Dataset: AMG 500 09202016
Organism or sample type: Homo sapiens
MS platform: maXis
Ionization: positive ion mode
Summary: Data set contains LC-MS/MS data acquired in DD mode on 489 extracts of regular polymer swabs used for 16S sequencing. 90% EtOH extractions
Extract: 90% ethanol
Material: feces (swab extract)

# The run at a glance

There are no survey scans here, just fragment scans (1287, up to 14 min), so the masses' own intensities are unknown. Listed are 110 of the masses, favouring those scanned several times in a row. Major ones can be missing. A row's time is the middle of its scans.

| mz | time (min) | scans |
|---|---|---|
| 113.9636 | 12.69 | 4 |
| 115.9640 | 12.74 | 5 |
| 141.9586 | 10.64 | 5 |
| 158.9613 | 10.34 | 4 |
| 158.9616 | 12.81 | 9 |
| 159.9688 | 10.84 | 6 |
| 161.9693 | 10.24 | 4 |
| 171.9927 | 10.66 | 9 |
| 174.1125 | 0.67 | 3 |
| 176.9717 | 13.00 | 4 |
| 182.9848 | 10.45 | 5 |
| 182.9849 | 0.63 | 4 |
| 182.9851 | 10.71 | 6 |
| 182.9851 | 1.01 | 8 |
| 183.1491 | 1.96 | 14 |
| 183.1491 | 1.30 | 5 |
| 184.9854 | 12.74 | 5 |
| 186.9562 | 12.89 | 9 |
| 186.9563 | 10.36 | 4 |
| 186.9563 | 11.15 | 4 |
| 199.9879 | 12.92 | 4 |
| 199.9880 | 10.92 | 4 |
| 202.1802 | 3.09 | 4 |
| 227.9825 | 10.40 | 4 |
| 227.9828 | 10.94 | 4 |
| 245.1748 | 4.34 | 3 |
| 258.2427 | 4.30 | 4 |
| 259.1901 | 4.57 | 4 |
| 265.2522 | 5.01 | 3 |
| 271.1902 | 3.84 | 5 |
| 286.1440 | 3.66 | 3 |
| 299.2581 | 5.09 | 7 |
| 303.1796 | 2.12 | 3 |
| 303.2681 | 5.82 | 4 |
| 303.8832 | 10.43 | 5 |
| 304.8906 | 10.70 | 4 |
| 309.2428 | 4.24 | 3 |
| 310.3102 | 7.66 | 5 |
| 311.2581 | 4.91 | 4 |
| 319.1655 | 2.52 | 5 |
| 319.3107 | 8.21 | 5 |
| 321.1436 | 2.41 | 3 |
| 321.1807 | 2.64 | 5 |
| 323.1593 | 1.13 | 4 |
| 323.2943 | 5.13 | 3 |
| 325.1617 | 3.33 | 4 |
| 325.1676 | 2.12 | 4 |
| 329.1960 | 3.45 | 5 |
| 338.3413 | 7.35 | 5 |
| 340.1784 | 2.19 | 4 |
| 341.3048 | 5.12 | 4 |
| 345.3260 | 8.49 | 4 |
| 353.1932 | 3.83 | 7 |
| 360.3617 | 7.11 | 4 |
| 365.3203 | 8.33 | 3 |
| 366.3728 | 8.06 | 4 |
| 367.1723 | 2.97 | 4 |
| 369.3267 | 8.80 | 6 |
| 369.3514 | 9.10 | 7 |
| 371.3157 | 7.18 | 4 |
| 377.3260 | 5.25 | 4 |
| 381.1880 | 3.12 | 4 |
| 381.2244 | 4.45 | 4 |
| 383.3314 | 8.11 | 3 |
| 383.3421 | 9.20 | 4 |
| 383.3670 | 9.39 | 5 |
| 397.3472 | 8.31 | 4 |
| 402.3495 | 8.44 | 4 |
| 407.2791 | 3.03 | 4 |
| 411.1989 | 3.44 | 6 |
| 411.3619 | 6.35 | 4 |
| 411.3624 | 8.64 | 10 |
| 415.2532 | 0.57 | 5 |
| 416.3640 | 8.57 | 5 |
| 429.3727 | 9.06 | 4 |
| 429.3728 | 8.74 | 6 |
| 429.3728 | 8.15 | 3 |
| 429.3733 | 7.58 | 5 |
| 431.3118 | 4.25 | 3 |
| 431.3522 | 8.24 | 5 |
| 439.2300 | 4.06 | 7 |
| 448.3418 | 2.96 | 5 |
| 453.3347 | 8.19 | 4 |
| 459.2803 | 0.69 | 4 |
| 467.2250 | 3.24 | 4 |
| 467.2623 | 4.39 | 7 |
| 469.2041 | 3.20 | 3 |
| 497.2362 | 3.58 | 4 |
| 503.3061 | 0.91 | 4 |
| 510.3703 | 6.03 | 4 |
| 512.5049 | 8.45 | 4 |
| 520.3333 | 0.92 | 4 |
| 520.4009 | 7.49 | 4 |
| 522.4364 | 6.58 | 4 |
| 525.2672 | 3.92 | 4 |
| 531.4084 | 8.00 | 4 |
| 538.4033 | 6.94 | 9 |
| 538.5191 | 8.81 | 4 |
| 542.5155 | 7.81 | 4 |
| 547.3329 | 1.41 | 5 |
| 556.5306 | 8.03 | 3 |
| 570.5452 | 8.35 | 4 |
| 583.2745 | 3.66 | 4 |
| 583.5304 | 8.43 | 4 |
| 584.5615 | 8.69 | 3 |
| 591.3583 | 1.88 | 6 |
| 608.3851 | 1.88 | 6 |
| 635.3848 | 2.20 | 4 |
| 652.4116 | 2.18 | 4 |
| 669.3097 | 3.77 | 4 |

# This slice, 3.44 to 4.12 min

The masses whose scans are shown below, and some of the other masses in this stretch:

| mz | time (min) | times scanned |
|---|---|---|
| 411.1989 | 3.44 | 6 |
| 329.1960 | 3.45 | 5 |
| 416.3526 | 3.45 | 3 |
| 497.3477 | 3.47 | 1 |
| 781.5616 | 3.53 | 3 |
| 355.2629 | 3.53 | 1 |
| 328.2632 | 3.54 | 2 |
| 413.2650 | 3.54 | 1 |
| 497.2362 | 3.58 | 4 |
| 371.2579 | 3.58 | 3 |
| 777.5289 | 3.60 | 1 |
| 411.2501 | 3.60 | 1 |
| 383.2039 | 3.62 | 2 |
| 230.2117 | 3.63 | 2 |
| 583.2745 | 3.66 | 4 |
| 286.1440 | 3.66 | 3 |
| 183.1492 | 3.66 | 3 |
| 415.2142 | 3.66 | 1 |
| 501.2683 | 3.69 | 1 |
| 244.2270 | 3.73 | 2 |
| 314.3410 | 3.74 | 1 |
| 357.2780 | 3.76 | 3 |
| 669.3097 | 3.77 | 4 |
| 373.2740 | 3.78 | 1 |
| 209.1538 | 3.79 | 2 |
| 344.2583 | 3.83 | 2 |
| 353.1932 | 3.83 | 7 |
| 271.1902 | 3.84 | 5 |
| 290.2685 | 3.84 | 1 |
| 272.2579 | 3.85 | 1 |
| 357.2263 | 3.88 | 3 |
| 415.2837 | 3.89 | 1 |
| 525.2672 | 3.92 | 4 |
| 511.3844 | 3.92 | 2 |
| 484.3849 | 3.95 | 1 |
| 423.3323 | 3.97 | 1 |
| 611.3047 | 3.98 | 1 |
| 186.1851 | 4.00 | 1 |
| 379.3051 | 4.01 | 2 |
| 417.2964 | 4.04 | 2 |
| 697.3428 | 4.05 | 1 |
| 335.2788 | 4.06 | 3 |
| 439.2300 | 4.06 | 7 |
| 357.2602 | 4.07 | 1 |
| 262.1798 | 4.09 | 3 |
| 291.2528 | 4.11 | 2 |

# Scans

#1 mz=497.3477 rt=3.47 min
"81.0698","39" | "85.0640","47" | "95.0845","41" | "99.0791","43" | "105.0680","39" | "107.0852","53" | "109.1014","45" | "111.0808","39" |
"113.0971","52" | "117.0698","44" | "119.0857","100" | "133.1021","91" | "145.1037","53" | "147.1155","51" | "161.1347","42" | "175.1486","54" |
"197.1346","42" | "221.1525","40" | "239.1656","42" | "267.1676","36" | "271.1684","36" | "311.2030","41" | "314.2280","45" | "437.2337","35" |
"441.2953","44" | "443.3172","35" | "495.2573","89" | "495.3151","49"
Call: Tentative composition C28H49O7+. This scan alone may not settle the call.

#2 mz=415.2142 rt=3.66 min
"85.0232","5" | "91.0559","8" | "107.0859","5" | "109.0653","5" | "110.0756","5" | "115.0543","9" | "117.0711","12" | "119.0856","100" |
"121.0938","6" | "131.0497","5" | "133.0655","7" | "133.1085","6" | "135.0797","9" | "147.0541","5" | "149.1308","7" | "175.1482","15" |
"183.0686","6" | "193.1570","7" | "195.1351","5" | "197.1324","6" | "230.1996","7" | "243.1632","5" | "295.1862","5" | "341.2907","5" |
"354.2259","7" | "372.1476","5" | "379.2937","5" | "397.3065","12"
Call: Tentative composition C24H32ClN2O2+. Confidence 0.81.
Annotated peaks:
243.1632: C13H24ClN2+
197.1324: C15H17+
183.0686: C9H12ClN2+
175.1482: C13H19+
147.0541: C8H7N2O+
135.0797: C9H11O+
133.0655: C9H9O+
131.0497: C9H7O+
119.0856: C9H11+
115.0543: C9H7+
109.0653: C7H9O+
107.0859: C8H11+

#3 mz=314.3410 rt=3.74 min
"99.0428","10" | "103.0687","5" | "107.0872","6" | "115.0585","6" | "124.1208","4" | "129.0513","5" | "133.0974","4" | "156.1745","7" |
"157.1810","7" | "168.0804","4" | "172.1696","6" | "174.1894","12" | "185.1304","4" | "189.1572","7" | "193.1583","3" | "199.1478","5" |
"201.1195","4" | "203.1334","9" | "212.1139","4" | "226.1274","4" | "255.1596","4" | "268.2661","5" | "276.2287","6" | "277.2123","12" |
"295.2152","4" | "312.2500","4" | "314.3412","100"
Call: Fragments with one fitting formula: 172.1696 C10H22NO+, 156.1745 C10H22N+.

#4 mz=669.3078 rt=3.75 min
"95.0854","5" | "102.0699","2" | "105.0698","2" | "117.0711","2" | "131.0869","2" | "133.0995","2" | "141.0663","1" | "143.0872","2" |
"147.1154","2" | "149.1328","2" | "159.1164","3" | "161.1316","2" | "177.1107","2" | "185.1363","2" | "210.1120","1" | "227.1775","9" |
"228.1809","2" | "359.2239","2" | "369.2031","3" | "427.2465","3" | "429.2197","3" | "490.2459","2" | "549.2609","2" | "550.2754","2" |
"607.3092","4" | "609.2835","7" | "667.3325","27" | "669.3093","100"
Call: Tentative composition C31H50NaO14+. This scan alone may not settle the call.

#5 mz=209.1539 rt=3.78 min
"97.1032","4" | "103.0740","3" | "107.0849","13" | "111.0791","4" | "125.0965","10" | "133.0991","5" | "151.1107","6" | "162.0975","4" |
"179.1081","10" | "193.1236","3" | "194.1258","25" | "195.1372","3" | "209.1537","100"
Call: Composition C13H21O2+; not identified further. This scan alone may not settle the call.

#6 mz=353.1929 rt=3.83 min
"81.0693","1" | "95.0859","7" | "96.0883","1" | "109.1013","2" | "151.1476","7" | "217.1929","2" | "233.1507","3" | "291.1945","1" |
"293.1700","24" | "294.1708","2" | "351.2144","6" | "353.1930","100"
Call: Tentative composition C17H30NaO6+. This scan alone may not settle the call.

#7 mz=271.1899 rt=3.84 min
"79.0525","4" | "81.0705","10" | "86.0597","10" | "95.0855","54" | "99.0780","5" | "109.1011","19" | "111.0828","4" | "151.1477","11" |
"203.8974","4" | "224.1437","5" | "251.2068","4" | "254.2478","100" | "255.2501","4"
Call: Composition C15H27O4+; not identified further. This scan alone may not settle the call. Much of the strong signal is not assigned to this ion.

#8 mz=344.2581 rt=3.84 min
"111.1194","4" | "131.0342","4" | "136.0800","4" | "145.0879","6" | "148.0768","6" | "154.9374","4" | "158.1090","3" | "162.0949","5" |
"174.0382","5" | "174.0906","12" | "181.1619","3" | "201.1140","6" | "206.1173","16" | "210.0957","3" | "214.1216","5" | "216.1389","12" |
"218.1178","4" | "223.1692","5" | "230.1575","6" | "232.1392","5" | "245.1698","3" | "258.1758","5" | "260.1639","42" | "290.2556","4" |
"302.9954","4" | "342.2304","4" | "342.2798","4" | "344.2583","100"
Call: Tentative composition C22H34NO2+. Confidence 0.86.
Annotated peaks:
344.2583: C22H34NO2+ (precursor)
260.1639: C16H22NO2+
223.1692: C14H23O2+
218.1178: C13H16NO2+
216.1389: C14H18NO+
214.1216: C14H16NO+
206.1173: C12H16NO2+
201.1140: C13H15NO+•
174.0906: C11H12NO+
145.0879: C10H11N+•

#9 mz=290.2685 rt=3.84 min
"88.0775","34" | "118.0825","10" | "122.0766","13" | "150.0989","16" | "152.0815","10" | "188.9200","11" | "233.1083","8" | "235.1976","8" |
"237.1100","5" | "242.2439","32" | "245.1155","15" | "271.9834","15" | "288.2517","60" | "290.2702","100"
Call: Tentative composition C16H36NO3+.

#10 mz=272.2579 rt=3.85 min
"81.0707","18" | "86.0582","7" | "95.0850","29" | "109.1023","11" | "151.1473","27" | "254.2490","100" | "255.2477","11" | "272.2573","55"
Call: Composition C16H34NO2+; not identified further. This scan alone may not settle the call.

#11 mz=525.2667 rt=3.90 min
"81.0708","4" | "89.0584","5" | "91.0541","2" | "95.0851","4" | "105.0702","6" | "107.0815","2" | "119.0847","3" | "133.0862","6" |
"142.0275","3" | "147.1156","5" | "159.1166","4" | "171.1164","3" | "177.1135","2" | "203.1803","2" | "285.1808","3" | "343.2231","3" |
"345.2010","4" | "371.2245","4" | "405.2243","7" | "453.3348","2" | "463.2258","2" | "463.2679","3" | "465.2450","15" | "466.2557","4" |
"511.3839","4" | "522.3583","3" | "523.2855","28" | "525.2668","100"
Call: Tentative composition C25H42NaO10+. This scan alone may not settle the call. Confidence 0.81.
Annotated peaks:
525.2668: C25H42NaO10+ (precursor)
466.2557: C25H38O8+•
465.2450: C23H38NaO8+
463.2679: C24H40NaO7+
405.2243: C21H34NaO6+
343.2231: C20H32NaO3+
285.1808: C17H26NaO2+
171.1164: C13H15+
159.1166: C12H15+
147.1156: C11H15+
133.0862: C6H13O3+
119.0847: C9H11+
105.0702: C8H9+
95.0851: C7H11+
91.0541: C7H7+

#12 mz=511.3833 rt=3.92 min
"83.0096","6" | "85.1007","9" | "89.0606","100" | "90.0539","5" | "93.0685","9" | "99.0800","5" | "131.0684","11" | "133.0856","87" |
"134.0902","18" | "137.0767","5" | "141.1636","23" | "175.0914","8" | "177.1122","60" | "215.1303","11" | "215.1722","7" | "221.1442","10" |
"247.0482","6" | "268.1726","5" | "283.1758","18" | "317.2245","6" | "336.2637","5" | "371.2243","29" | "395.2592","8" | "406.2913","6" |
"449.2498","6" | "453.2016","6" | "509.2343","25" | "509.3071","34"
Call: Composition C26H55O9+; not identified further. This scan alone may not settle the call.

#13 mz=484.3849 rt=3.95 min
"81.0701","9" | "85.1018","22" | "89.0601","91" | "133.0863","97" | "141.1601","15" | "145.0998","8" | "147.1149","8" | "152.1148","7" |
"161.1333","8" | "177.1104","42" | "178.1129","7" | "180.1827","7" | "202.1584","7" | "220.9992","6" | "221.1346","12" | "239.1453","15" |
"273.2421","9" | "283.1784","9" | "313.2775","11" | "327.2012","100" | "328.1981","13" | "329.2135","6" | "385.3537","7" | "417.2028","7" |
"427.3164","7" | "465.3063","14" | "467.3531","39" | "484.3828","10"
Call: Likely formula C24H50O8 ([M+NH4]+, ion C24H54NO8+). Confidence 0.75.
Annotated peaks:
484.3828: C24H54NO8+ (precursor)
327.2012: C14H31O8+
202.1584: C14H20N+
133.0863: C6H13O3+
89.0601: C4H9O2+
85.1018: C6H13+
81.0701: C6H9+
Ranked candidates for C24H50O8 [M+NH4]+:
CCCCCCCCCCOCCOCCOCCOCCOCCOCCOCCO 0.38
CCCCCC(CCCC)OCCOCCOCCOCCOCCOCCOCCO 0.03
not listed 0.59

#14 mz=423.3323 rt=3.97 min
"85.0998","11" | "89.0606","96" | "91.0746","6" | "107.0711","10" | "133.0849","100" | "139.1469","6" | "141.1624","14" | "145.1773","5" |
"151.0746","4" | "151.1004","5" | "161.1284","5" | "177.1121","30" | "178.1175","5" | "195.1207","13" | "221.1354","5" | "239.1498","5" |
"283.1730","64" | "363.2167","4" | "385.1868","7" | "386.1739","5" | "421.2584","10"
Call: Tentative composition C22H47O7+. This scan alone may not settle the call.

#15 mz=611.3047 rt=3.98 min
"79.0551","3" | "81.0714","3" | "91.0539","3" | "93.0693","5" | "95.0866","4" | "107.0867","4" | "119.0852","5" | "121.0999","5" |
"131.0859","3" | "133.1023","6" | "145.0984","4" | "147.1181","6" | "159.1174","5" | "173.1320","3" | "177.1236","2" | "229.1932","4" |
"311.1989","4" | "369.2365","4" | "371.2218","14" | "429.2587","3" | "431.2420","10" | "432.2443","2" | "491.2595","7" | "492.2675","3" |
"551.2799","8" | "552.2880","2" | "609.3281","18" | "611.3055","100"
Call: Neutral losses: C6H12O6 to 431.2420. Fragments with one fitting formula: 173.1320 C13H17+, 159.1174 C12H15+, 131.0859 C10H11+, 119.0852 C9H11+, 93.0693 C7H9+, 91.0539 C7H7+. Commonly read as 91.0539 (benzyl or tropylium), though other structures fit.

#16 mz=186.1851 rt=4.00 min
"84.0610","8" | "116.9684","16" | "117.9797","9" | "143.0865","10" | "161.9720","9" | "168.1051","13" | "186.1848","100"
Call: Tentative composition C11H24NO+.

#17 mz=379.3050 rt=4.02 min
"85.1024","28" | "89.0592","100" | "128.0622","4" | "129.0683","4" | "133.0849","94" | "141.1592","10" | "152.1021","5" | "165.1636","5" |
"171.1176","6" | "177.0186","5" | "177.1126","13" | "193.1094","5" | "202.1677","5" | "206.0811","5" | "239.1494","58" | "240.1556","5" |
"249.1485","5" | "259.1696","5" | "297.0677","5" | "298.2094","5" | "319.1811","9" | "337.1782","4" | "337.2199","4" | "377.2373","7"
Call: Tentative composition C20H43O6+. This scan alone may not settle the call. Confidence 0.89.
Annotated peaks:
239.1494: C10H23O6+
177.1126: C8H17O4+
165.1636: C12H21+
133.0849: C6H13O3+
89.0592: C4H9O2+
Ranked candidates for C20H42O6 [M+H]+:
2-[2-[2-[2-(2-decoxyethoxy)ethoxy]ethoxy]ethoxy]ethanol, CCCCCCCCCCOCCOCCOCCOCCOCCO 0.26
CC(C)CCCCCCCOCCOCCOCCOCCOCCO 0.10
CCCCCCC(C)CCOCCOCCOCCOCCOCCO 0.07
CCCCCCCC(C)COCCOCCOCCOCCOCCO 0.03
CCCCCC(CC)CCOCCOCCOCCOCCOCCO 0.03
not listed 0.51

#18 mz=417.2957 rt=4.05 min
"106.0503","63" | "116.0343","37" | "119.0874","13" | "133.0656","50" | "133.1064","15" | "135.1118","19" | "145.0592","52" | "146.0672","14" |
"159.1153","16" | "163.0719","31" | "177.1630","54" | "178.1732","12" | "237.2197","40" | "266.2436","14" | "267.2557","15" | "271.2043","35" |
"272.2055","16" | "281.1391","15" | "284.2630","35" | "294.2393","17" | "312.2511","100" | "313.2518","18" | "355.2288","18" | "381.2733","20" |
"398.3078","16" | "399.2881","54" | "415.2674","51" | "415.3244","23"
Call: Tentative composition C21H41N2O6+.

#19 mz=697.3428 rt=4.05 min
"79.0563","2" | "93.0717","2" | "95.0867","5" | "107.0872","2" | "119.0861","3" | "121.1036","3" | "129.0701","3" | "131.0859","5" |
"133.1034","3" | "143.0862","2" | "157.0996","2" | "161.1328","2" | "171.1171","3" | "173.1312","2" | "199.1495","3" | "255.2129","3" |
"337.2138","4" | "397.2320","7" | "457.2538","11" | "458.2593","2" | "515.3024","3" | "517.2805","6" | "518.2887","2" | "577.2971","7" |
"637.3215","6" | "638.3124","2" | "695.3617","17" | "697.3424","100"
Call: Neutral losses: C2H4O2 to 637.3215, C6H12O6 to 517.2805. Fragments with one fitting formula: 171.1171 C13H15+, 161.1328 C12H17+, 131.0859 C10H11+, 129.0701 C10H9+, 119.0861 C9H11+.

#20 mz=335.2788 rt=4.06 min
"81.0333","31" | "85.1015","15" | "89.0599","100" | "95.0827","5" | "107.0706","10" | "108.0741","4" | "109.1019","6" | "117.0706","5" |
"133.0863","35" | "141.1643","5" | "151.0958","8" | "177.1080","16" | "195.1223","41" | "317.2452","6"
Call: [M+H]+ of C18H38O5; a weak lead is 2-[2-[2-(2-decoxyethoxy)ethoxy]ethoxy]ethanol, CCCCCCCCCCOCCOCCOCCOCCO or something close to it. Confidence 0.52.
Annotated peaks:
195.1223: C8H19O5+
151.0958: C6H15O4+
141.1643: C10H21+
117.0706: C9H9+
109.1019: C8H13+
107.0706: C4H11O3+
85.1015: C6H13+
81.0333: C5H5O+

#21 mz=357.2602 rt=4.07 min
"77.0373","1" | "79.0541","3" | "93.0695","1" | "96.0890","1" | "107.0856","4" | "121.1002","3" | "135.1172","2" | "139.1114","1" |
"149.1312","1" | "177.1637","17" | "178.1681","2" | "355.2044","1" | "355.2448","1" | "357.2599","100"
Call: Comes out with scan 20, and the two masses fit one molecule, C18H38O5, as [M+H]+ there and [M+Na]+ here. From this scan alone: Fragments with one fitting formula: 135.1172 C10H15+, 121.1002 C9H13+, 107.0856 C8H11+, 93.0695 C7H9+, 79.0541 C6H7+. Candidate ion formulas, none certain: C18H38NaO5+ 0.08.

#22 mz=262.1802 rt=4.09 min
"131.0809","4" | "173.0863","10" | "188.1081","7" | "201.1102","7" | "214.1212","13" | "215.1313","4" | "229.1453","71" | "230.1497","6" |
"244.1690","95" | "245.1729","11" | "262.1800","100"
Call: Likely formula C16H23NO2 ([M+H]+, ion C16H24NO2+). Confidence 0.92.
Annotated peaks:
262.1800: C16H24NO2+ (precursor)
244.1690: C16H22NO+
229.1453: C15H19NO+•
214.1212: C14H16NO+

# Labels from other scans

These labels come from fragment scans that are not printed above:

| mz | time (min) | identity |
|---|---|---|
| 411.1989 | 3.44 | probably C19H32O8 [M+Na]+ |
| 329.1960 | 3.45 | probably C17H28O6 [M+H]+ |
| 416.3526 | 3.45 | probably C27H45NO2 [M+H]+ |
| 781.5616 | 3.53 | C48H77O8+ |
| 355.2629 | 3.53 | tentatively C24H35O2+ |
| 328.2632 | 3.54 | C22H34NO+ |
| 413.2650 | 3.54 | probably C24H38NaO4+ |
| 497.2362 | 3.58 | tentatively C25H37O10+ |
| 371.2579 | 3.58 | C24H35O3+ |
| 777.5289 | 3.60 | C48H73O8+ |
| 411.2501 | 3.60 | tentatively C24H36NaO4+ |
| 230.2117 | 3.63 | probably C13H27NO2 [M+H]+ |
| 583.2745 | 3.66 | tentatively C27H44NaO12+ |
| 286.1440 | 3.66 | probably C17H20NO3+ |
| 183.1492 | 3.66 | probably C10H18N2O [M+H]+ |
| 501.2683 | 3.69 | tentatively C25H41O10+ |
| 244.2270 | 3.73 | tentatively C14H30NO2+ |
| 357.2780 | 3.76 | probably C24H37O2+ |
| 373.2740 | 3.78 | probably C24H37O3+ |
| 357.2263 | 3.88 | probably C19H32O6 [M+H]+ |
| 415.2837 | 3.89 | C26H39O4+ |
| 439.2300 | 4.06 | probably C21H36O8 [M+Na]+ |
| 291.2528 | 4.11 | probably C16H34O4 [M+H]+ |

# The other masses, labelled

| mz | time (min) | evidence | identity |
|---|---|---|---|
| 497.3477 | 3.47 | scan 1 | tentatively C28H49O7+ |
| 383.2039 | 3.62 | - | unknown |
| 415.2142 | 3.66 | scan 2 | tentatively C24H32ClN2O2+ |
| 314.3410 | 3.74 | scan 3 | unknown |
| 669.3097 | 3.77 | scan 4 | tentatively C31H50NaO14+ |
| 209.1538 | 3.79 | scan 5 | probably C13H21O2+ |
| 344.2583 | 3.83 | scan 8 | tentatively C22H34NO2+ |
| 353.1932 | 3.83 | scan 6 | tentatively C17H30NaO6+ |
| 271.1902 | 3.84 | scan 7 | probably C15H27O4+ (the spectrum may be mixed) |
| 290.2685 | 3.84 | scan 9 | tentatively C16H36NO3+ |
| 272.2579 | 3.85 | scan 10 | probably C16H34NO2+ |
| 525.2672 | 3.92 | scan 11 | tentatively C25H42NaO10+ |
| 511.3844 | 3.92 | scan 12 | probably C26H55O9+ |
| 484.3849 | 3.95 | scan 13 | probably C24H50O8 [M+NH4]+ |
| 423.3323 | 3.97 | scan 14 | tentatively C22H47O7+ |
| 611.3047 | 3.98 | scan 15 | unknown |
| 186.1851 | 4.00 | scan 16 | tentatively C11H24NO+ |
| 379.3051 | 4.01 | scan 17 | tentatively C20H43O6+ |
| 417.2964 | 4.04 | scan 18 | tentatively C21H41N2O6+ |
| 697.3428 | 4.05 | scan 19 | unknown |
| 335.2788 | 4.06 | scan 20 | tentatively 2-[2-[2-(2-decoxyethoxy)ethoxy]ethoxy]ethanol or an isomer, C18H38O5 [M+H]+, usually a lab contaminant |
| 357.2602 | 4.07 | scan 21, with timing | probably [M+Na]+ of the molecule that gives 335.2788 (C18H38O5), usually a lab contaminant |
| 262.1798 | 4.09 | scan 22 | probably C16H23NO2 [M+H]+ |

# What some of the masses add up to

- At 4.06 min, 2 masses probably come from one molecule, tentatively 2-[2-[2-(2-decoxyethoxy)ethoxy]ethoxy]ethanol or an isomer (C18H38O5), usually a lab contaminant: 335.2788 [M+H]+ and 357.2602 [M+Na]+.